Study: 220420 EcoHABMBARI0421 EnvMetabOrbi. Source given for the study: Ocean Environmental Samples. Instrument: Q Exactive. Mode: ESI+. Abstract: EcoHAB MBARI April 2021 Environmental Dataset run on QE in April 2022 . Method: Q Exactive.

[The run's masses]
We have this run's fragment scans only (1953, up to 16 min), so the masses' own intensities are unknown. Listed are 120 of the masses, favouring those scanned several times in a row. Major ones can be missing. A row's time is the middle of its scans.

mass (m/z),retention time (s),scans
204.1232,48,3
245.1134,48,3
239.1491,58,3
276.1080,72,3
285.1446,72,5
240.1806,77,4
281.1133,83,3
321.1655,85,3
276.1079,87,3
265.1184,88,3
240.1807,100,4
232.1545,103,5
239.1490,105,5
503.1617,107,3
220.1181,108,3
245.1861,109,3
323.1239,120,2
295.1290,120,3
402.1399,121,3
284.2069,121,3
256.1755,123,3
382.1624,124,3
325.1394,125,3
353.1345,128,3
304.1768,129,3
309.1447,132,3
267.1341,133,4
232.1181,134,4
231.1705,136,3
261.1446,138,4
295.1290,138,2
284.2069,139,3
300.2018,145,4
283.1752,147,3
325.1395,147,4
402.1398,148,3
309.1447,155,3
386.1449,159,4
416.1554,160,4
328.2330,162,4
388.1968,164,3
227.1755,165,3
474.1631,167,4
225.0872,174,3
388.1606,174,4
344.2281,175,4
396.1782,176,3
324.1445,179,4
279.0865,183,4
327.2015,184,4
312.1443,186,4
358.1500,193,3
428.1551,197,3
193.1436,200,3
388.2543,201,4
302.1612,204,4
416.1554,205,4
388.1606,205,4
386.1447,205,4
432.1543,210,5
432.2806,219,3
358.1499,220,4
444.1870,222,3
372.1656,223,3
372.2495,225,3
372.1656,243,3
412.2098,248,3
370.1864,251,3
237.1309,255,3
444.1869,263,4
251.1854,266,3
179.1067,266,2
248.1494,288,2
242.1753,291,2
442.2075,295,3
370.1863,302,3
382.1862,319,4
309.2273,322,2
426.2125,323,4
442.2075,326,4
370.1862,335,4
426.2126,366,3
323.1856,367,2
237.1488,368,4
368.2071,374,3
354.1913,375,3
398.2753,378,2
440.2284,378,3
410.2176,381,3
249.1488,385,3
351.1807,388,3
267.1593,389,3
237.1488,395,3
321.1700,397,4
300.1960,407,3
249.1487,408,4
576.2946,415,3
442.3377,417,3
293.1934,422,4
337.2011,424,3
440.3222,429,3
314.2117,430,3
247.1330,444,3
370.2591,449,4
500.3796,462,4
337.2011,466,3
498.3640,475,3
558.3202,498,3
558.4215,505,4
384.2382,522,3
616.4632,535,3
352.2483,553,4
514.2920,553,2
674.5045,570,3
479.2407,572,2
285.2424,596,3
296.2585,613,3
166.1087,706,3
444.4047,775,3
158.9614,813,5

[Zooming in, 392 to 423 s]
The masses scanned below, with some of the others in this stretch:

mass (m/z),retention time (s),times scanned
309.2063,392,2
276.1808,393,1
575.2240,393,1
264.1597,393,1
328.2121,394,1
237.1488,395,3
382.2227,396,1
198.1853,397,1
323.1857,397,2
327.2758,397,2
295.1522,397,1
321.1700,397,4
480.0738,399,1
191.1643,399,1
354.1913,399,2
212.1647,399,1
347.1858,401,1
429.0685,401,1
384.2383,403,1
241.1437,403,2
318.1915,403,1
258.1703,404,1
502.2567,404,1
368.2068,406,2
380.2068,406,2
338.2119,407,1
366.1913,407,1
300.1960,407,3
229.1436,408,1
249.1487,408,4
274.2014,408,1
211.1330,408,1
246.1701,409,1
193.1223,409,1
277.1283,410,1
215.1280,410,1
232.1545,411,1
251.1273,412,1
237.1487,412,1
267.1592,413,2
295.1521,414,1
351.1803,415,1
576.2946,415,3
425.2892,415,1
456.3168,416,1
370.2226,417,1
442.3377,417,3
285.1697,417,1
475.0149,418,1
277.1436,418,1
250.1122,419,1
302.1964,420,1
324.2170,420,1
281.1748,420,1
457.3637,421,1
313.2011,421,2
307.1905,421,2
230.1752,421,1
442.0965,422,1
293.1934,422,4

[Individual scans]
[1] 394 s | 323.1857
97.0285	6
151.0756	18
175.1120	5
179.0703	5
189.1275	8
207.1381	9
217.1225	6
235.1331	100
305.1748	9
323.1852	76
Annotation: Composition C18H27O5+; not identified further. (p = 1.00).
Assigned peaks: m/z 97.0285 C5H5O2+ | m/z 151.0756 C9H11O2+ | m/z 175.1120 C12H15O+ | m/z 179.0703 C10H11O3+ | m/z 189.1275 C13H17O+ | m/z 207.1381 C13H19O2+ | m/z 217.1225 C14H17O2+ | m/z 235.1331 C14H19O3+ | m/z 305.1748 C18H25O4+ | m/z 323.1852 C18H27O5+ precursor

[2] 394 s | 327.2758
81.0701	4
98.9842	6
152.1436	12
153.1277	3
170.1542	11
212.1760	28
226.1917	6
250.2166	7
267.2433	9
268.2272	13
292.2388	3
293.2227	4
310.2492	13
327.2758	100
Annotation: C17H35N4O2+; most likely C17H34N4O2 as [M+H]+. No structure assigned. (p = 0.95).
Assigned peaks: m/z 81.0701 C6H9+ | m/z 152.1436 C10H18N+ | m/z 153.1277 C10H17O+ | m/z 170.1542 C10H20NO+ | m/z 212.1760 C11H22N3O+ | m/z 226.1917 C12H24N3O+ | m/z 250.2166 C16H28NO+ | m/z 267.2433 C16H31N2O+ | m/z 268.2272 C16H30NO2+ | m/z 292.2388 C17H30N3O+ | m/z 310.2492 C17H32N3O2+ | m/z 327.2758 C17H35N4O2+ precursor

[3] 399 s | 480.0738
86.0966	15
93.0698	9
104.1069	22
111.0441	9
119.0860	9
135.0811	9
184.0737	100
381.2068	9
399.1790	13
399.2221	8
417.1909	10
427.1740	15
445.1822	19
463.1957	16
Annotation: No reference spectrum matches. No formula scored well. Small ions: 119.0860 C9H11+, 111.0441 C6H7O2+, 104.1069 C5H14NO+, 93.0698 C7H9+, 86.0966 C5H12N+. Commonly read as 104.1069 (choline), though other structures fit.

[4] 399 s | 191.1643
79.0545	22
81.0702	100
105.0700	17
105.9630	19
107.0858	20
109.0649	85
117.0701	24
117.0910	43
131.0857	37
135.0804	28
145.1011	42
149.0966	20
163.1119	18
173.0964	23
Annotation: C10H23O3+; most likely C10H22O3 as [M+H]+. No structure assigned.

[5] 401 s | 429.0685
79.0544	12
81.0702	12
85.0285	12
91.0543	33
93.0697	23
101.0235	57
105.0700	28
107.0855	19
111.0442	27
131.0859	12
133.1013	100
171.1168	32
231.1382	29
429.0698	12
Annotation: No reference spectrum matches. No formula scored well. Small ions: 171.1168 C13H15+, 133.1013 C10H13+, 131.0859 C10H11+, 111.0442 C6H7O2+, 107.0855 C8H11+, 105.0700 C8H9+, 101.0235 C4H5O3+, 93.0697 C7H9+, 91.0543 C7H7+, 85.0285 C4H5O2+, 81.0702 C6H9+, 79.0544 C6H7+. Commonly read as 91.0543 (benzyl or tropylium), though other structures fit.

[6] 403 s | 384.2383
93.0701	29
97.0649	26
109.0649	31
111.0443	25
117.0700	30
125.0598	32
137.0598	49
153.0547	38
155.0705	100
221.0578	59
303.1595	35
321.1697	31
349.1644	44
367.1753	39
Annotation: C20H34NO6+; most likely C20H30O6 as [M+NH4]+. No structure assigned. (p = 0.94).
Assigned peaks: m/z 93.0701 C7H9+ | m/z 97.0649 C6H9O+ | m/z 109.0649 C7H9O+ | m/z 111.0443 C6H7O2+ | m/z 117.0700 C9H9+ | m/z 125.0598 C7H9O2+ | m/z 137.0598 C8H9O2+ | m/z 153.0547 C8H9O3+ | m/z 155.0705 C8H11O3+ | m/z 303.1595 C18H23O4+ | m/z 321.1697 C18H25O5+

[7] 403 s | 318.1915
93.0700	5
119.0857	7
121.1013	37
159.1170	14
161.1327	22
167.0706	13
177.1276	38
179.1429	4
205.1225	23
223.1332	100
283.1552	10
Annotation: C15H28NO6+; most likely C15H24O6 as [M+NH4]+. No structure assigned. (p = 0.99).
Assigned peaks: m/z 93.0700 C7H9+ | m/z 119.0857 C9H11+ | m/z 121.1013 C9H13+ | m/z 159.1170 C12H15+ | m/z 161.1327 C12H17+ | m/z 167.0706 C9H11O3+ | m/z 177.1276 C12H17O+ | m/z 179.1429 C12H19O+ | m/z 205.1225 C13H17O2+ | m/z 223.1332 C13H19O3+ | m/z 283.1552 C15H23O5+

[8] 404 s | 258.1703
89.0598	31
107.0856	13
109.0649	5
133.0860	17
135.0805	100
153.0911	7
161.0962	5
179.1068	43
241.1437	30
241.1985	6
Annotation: Composition C13H24NO4+; not identified further. (p = 1.00). Likely class: Phenol ethers.
Assigned peaks: m/z 89.0598 C4H9O2+ | m/z 107.0856 C8H11+ | m/z 109.0649 C7H9O+ | m/z 133.0860 C6H13O3+ | m/z 135.0805 C9H11O+ | m/z 153.0911 C9H13O2+ | m/z 161.0962 C11H13O+ | m/z 179.1068 C11H15O2+ | m/z 241.1437 C13H21O4+

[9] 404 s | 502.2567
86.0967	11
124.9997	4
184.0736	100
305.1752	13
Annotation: Probably PC 16:4, C24H40NO8P, as [M+H]+. (p = 0.76).
Assigned peaks: m/z 86.0967 C5H12N+ | m/z 124.9997 C2H6O4P+ | m/z 184.0736 C5H15NO4P+ | m/z 305.1752 C18H25O4+

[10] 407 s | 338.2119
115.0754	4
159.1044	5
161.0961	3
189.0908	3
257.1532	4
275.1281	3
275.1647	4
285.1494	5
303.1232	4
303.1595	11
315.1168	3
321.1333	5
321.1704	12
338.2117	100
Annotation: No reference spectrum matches. No formula scored well. Small ions: 115.0754 C6H11O2+.

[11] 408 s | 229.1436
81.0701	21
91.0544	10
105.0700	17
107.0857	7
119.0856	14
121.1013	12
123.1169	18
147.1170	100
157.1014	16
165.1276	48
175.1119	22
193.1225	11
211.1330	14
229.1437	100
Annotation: Tentative: FA 12:2;O2 (C12H20O4, [M+H]+). Class: fatty acid.
Assigned peaks: m/z 81.0701 C6H9+ | m/z 91.0544 C7H7+ | m/z 105.0700 C8H9+ | m/z 107.0857 C8H11+ | m/z 119.0856 C9H11+ | m/z 121.1013 C9H13+ | m/z 123.1169 C9H15+ | m/z 147.1170 C11H15+ | m/z 157.1014 C12H13+ | m/z 165.1276 C11H17O+ | m/z 175.1119 C12H15O+ | m/z 193.1225 C12H17O2+ | m/z 229.1437 C12H21O4+ precursor

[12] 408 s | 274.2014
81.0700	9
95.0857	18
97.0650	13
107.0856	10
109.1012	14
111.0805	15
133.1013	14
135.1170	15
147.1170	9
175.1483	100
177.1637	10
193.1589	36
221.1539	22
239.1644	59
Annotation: C14H28NO4+; most likely C14H24O4 as [M+NH4]+. No structure assigned. (p = 0.99).
Assigned peaks: m/z 81.0700 C6H9+ | m/z 95.0857 C7H11+ | m/z 97.0650 C6H9O+ | m/z 107.0856 C8H11+ | m/z 109.1012 C8H13+ | m/z 111.0805 C7H11O+ | m/z 133.1013 C10H13+ | m/z 135.1170 C10H15+ | m/z 147.1170 C11H15+ | m/z 175.1483 C13H19+ | m/z 177.1637 C13H21+ | m/z 193.1589 C13H21O+ | m/z 221.1539 C14H21O2+ | m/z 239.1644 C14H23O3+

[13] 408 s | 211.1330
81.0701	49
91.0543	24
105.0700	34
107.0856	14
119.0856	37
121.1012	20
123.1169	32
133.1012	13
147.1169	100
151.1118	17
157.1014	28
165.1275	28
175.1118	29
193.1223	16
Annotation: Comes out with scan 11, and the two masses fit one molecule, C12H20O4, as [M+H]+ there and [M+H-H2O]+ here. The ion is then C12H19O3+.
Assigned peaks: m/z 81.0701 C6H9+ | m/z 91.0543 C7H7+ | m/z 105.0700 C8H9+ | m/z 107.0856 C8H11+ | m/z 119.0856 C9H11+ | m/z 121.1012 C9H13+ | m/z 123.1169 C9H15+ | m/z 133.1012 C10H13+ | m/z 147.1169 C11H15+ | m/z 151.1118 C10H15O+ | m/z 157.1014 C12H13+ | m/z 165.1275 C11H17O+ | m/z 175.1118 C12H15O+ | m/z 193.1223 C12H17O2+

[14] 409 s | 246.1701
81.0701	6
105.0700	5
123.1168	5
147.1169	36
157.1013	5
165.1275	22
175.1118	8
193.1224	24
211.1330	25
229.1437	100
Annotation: Appears at about the same time as scan 11, and together they fit one molecule, C12H20O4, as [M+H]+ there and [M+NH4]+ here. Probably FA 12:2;O2, C12H20O4, as [M+NH4]+. (p = 0.72).
Assigned peaks: m/z 81.0701 C6H9+ | m/z 105.0700 C8H9+ | m/z 123.1168 C9H15+ | m/z 147.1169 C11H15+ | m/z 157.1013 C12H13+ | m/z 165.1275 C11H17O+ | m/z 175.1118 C12H15O+ | m/z 193.1224 C12H17O2+ | m/z 211.1330 C12H19O3+ | m/z 229.1437 C12H21O4+

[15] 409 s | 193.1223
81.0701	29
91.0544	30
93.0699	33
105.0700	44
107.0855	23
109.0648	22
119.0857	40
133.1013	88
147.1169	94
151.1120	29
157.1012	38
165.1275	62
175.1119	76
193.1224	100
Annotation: Appears at about the same time as scan 14, and the two masses fit one molecule, C12H20O4, as [M+NH4]+ there and [M+H-2H2O]+ here. That would make the ion C12H17O2+.
Assigned peaks: m/z 81.0701 C6H9+ | m/z 91.0544 C7H7+ | m/z 93.0699 C7H9+ | m/z 105.0700 C8H9+ | m/z 107.0855 C8H11+ | m/z 109.0648 C7H9O+ | m/z 119.0857 C9H11+ | m/z 133.1013 C10H13+ | m/z 147.1169 C11H15+ | m/z 151.1120 C10H15O+ | m/z 157.1012 C12H13+ | m/z 165.1275 C11H17O+ | m/z 175.1119 C12H15O+ | m/z 193.1224 C12H17O2+ precursor

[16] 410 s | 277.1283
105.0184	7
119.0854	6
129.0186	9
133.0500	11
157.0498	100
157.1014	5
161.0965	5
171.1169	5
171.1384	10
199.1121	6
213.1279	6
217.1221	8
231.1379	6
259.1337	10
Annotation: [M+H]+ of C12H20O7; best candidate, uncertain: Triethyl citrate, CCOC(=O)CC(O)(CC(=O)OCC)C(=O)OCC. (p = 0.61). Likely class: Carboxylic acids and derivatives.
Possible structures for C12H20O7 [M+H]+ (probability): Triethyl citrate, CCOC(=O)CC(O)(CC(=O)OCC)C(=O)OCC, p=61% | not listed, p=39%
Assigned peaks: m/z 105.0184 C3H5O4+ | m/z 119.0854 C9H11+ | m/z 129.0186 C5H5O4+ | m/z 133.0500 C5H9O4+ | m/z 157.0498 C7H9O4+ | m/z 161.0965 C11H13O+ | m/z 171.1384 C10H19O2+

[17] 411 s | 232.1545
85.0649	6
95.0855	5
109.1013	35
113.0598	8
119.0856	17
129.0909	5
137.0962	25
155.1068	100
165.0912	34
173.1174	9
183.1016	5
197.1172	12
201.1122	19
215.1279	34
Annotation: Composition C11H22NO4+; not identified further. (p = 1.00).
Assigned peaks: m/z 85.0649 C5H9O+ | m/z 95.0855 C7H11+ | m/z 109.1013 C8H13+ | m/z 113.0598 C6H9O2+ | m/z 119.0856 C9H11+ | m/z 129.0909 C7H13O2+ | m/z 137.0962 C9H13O+ | m/z 155.1068 C9H15O2+ | m/z 165.0912 C10H13O2+ | m/z 173.1174 C9H17O3+ | m/z 183.1016 C10H15O3+ | m/z 197.1172 C11H17O3+ | m/z 201.1122 C10H17O4+ | m/z 215.1279 C11H19O4+

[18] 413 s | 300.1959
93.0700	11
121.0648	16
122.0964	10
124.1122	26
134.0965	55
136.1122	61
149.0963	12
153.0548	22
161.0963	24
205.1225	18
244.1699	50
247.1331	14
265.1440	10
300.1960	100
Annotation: Composition C19H26NO2+; not identified further. (p = 0.93).
Assigned peaks: m/z 93.0700 C7H9+ | m/z 121.0648 C8H9O+ | m/z 122.0964 C8H12N+ | m/z 124.1122 C8H14N+ | m/z 134.0965 C9H12N+ | m/z 136.1122 C9H14N+ | m/z 149.0963 C10H13O+ | m/z 161.0963 C11H13O+ | m/z 205.1225 C13H17O2+ | m/z 244.1699 C16H22NO+ | m/z 300.1960 C19H26NO2+ precursor

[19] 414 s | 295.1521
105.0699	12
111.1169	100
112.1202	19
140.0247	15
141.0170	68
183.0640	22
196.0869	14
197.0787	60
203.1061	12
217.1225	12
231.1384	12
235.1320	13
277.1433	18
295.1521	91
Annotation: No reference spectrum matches. No formula scored well. Precursor loses C2H4O2 to 235.1320. Small ions: 111.1169 C8H15+, 105.0699 C8H9+.

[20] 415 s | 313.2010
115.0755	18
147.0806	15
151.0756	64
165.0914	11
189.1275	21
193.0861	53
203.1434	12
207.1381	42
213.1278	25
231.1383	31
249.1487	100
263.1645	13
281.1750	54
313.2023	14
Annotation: Composition C17H29O5+; not identified further. (p = 0.93).
Assigned peaks: m/z 115.0755 C6H11O2+ | m/z 147.0806 C10H11O+ | m/z 151.0756 C9H11O2+ | m/z 165.0914 C10H13O2+ | m/z 203.1434 C14H19O+ | m/z 207.1381 C13H19O2+ | m/z 213.1278 C15H17O+ | m/z 231.1383 C15H19O2+ | m/z 249.1487 C15H21O3+ | m/z 263.1645 C16H23O3+ | m/z 281.1750 C16H25O4+ | m/z 313.2023 C17H29O5+ precursor

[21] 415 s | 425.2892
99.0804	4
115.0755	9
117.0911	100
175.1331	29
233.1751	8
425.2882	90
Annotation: Precursor ion composition C24H41O6+; no structure assigned.
Assigned peaks: m/z 99.0804 C6H11O+ | m/z 115.0755 C6H11O2+ | m/z 117.0911 C6H13O2+ | m/z 175.1331 C9H19O3+ | m/z 233.1751 C12H25O4+ | m/z 425.2882 C24H41O6+ precursor

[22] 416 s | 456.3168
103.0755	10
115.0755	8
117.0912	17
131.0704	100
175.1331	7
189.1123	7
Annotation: C21H46NO9+; most likely C21H42O9 as [M+NH4]+. No structure assigned. (p = 0.96). Likely class: Organooxygen compounds.
Possible structures for C21H42O9 [M+NH4]+ (probability): CC(O)COC(C)COC(C)COC(C)COC(C)COC(C)COC(C)C(=O)O (in silico), p=19% | CC(O)COC(C)COC(C)COC(C)COC(C)COC(C)COCCC(=O)O, p=8% | not listed, p=73%
Assigned peaks: m/z 103.0755 C5H11O2+ | m/z 115.0755 C6H11O2+ | m/z 117.0912 C6H13O2+ | m/z 131.0704 C6H11O3+ | m/z 175.1331 C9H19O3+ | m/z 189.1123 C9H17O4+

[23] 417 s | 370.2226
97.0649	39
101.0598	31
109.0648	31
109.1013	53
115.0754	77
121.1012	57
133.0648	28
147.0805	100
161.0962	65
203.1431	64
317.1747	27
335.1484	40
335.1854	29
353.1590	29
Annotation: C19H32NO6+; most likely C19H28O6 as [M+NH4]+. No structure assigned. (p = 0.89).
Assigned peaks: m/z 97.0649 C6H9O+ | m/z 101.0598 C5H9O2+ | m/z 109.0648 C7H9O+ | m/z 109.1013 C8H13+ | m/z 115.0754 C6H11O2+ | m/z 121.1012 C9H13+ | m/z 133.0648 C9H9O+ | m/z 147.0805 C10H11O+ | m/z 161.0962 C11H13O+ | m/z 203.1431 C14H19O+ | m/z 317.1747 C19H25O4+ | m/z 335.1854 C19H27O5+

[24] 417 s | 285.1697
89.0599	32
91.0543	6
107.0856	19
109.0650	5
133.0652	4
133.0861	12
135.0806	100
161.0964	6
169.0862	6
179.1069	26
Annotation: Composition C15H25O5+; not identified further. (p = 1.00).
Assigned peaks: m/z 89.0599 C4H9O2+ | m/z 91.0543 C7H7+ | m/z 107.0856 C8H11+ | m/z 109.0650 C7H9O+ | m/z 133.0652 C9H9O+ | m/z 133.0861 C6H13O3+ | m/z 135.0806 C9H11O+ | m/z 169.0862 C9H13O3+ | m/z 179.1069 C11H15O2+

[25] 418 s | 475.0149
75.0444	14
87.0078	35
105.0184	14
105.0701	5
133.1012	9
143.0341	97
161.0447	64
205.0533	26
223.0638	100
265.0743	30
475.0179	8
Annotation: Reads as metal adduct ion. (p = 0.73)

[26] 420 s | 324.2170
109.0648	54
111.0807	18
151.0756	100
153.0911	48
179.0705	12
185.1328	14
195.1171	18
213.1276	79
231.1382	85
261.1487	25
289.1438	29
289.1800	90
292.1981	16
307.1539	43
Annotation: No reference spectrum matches. Ranked ion formulas (unconfirmed): C18H30NO4+, score 0.79. Under C18H30NO4+: assigned product ions: 289.1800 C18H25O3+, 261.1487 C16H21O3+, 231.1382 C15H19O2+, 213.1276 C15H17O+, 195.1171 C15H15+, 179.0705 C10H11O3+, 153.0911 C9H13O2+, 151.0756 C9H11O2+, 111.0807 C7H11O+, 109.0648 C7H9O+. Precursor loses H2O + NH3 to 289.1800.

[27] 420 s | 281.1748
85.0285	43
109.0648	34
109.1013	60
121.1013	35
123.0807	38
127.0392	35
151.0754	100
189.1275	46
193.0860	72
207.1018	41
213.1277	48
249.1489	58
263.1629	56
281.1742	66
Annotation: Composition C16H25O4+; not identified further. (p = 1.00).
Assigned peaks: m/z 85.0285 C4H5O2+ | m/z 109.0648 C7H9O+ | m/z 109.1013 C8H13+ | m/z 121.1013 C9H13+ | m/z 123.0807 C8H11O+ | m/z 127.0392 C6H7O3+ | m/z 151.0754 C9H11O2+ | m/z 189.1275 C13H17O+ | m/z 193.0860 C11H13O3+ | m/z 207.1018 C12H15O3+ | m/z 213.1277 C15H17O+ | m/z 249.1489 C15H21O3+ | m/z 281.1742 C16H25O4+ precursor

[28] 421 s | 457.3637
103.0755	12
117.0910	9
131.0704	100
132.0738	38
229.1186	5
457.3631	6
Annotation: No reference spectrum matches. No formula scored well. Small ions: 131.0704 C6H11O3+, 117.0910 C6H13O2+, 103.0755 C5H11O2+.

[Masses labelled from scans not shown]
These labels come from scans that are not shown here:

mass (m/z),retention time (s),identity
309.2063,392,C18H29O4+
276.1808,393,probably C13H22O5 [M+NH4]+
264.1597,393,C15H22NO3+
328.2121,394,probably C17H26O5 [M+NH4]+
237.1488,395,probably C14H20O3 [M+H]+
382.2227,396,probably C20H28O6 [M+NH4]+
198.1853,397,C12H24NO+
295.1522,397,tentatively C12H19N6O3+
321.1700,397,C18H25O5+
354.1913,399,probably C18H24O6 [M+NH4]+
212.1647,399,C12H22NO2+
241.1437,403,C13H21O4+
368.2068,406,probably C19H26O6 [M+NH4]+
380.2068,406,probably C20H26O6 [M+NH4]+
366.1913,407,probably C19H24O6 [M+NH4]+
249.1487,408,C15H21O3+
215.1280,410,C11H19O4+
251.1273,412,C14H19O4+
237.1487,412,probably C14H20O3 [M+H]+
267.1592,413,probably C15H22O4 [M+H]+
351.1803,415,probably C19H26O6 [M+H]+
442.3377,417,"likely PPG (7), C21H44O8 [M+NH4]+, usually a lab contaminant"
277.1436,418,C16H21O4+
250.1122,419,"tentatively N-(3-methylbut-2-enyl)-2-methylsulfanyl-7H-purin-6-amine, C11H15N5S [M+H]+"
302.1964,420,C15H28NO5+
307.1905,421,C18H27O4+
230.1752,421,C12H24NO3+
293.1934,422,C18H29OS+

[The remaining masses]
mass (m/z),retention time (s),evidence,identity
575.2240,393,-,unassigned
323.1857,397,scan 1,C18H27O5+
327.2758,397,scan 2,probably C17H34N4O2 [M+H]+
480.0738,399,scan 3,unassigned
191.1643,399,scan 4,probably C10H22O3 [M+H]+
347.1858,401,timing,probably [M+H-H2O]+ of the molecule that gives 382.2227 (C20H28O6)
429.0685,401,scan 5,unassigned
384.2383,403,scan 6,probably C20H30O6 [M+NH4]+
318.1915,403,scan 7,probably C15H24O6 [M+NH4]+
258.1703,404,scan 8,C13H24NO4+
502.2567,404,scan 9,"likely PC 16:4, C24H40NO8P [M+H]+"
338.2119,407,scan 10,unassigned
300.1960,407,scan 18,C19H26NO2+
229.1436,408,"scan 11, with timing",probably [M+H]+ of the molecule that gives 246.1701 (likely FA 12:2;O2)
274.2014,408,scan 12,probably C14H24O4 [M+NH4]+
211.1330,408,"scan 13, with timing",probably [M+H-H2O]+ of the molecule that gives 246.1701 (likely FA 12:2;O2)
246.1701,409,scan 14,"likely FA 12:2;O2, C12H20O4 [M+NH4]+"
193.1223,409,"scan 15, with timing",probably [M+H-2H2O]+ of the molecule that gives 246.1701 (likely FA 12:2;O2)
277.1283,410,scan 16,"tentatively Triethyl citrate, C12H20O7 [M+H]+, usually a lab contaminant"
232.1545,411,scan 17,C11H22NO4+
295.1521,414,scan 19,unassigned
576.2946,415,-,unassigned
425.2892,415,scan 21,C24H41O6+
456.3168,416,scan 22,probably C21H42O9 [M+NH4]+
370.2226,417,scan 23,probably C19H28O6 [M+NH4]+
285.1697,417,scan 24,C15H25O5+
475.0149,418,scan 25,probably a metal adduct ion
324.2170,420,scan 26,unassigned
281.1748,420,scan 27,C16H25O4+
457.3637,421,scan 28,unassigned
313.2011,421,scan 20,C17H29O5+
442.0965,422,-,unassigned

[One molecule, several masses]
- At 396 s, 2 masses probably come from one molecule, C20H28O6: 382.2227 [M+NH4]+ and 347.1858 [M+H-H2O]+.
- At 409 s, 4 masses probably come from one molecule, likely FA 12:2;O2 (C12H20O4): 246.1701 [M+NH4]+, 229.1436 [M+H]+, 211.1330 [M+H-H2O]+ and 193.1223 [M+H-2H2O]+.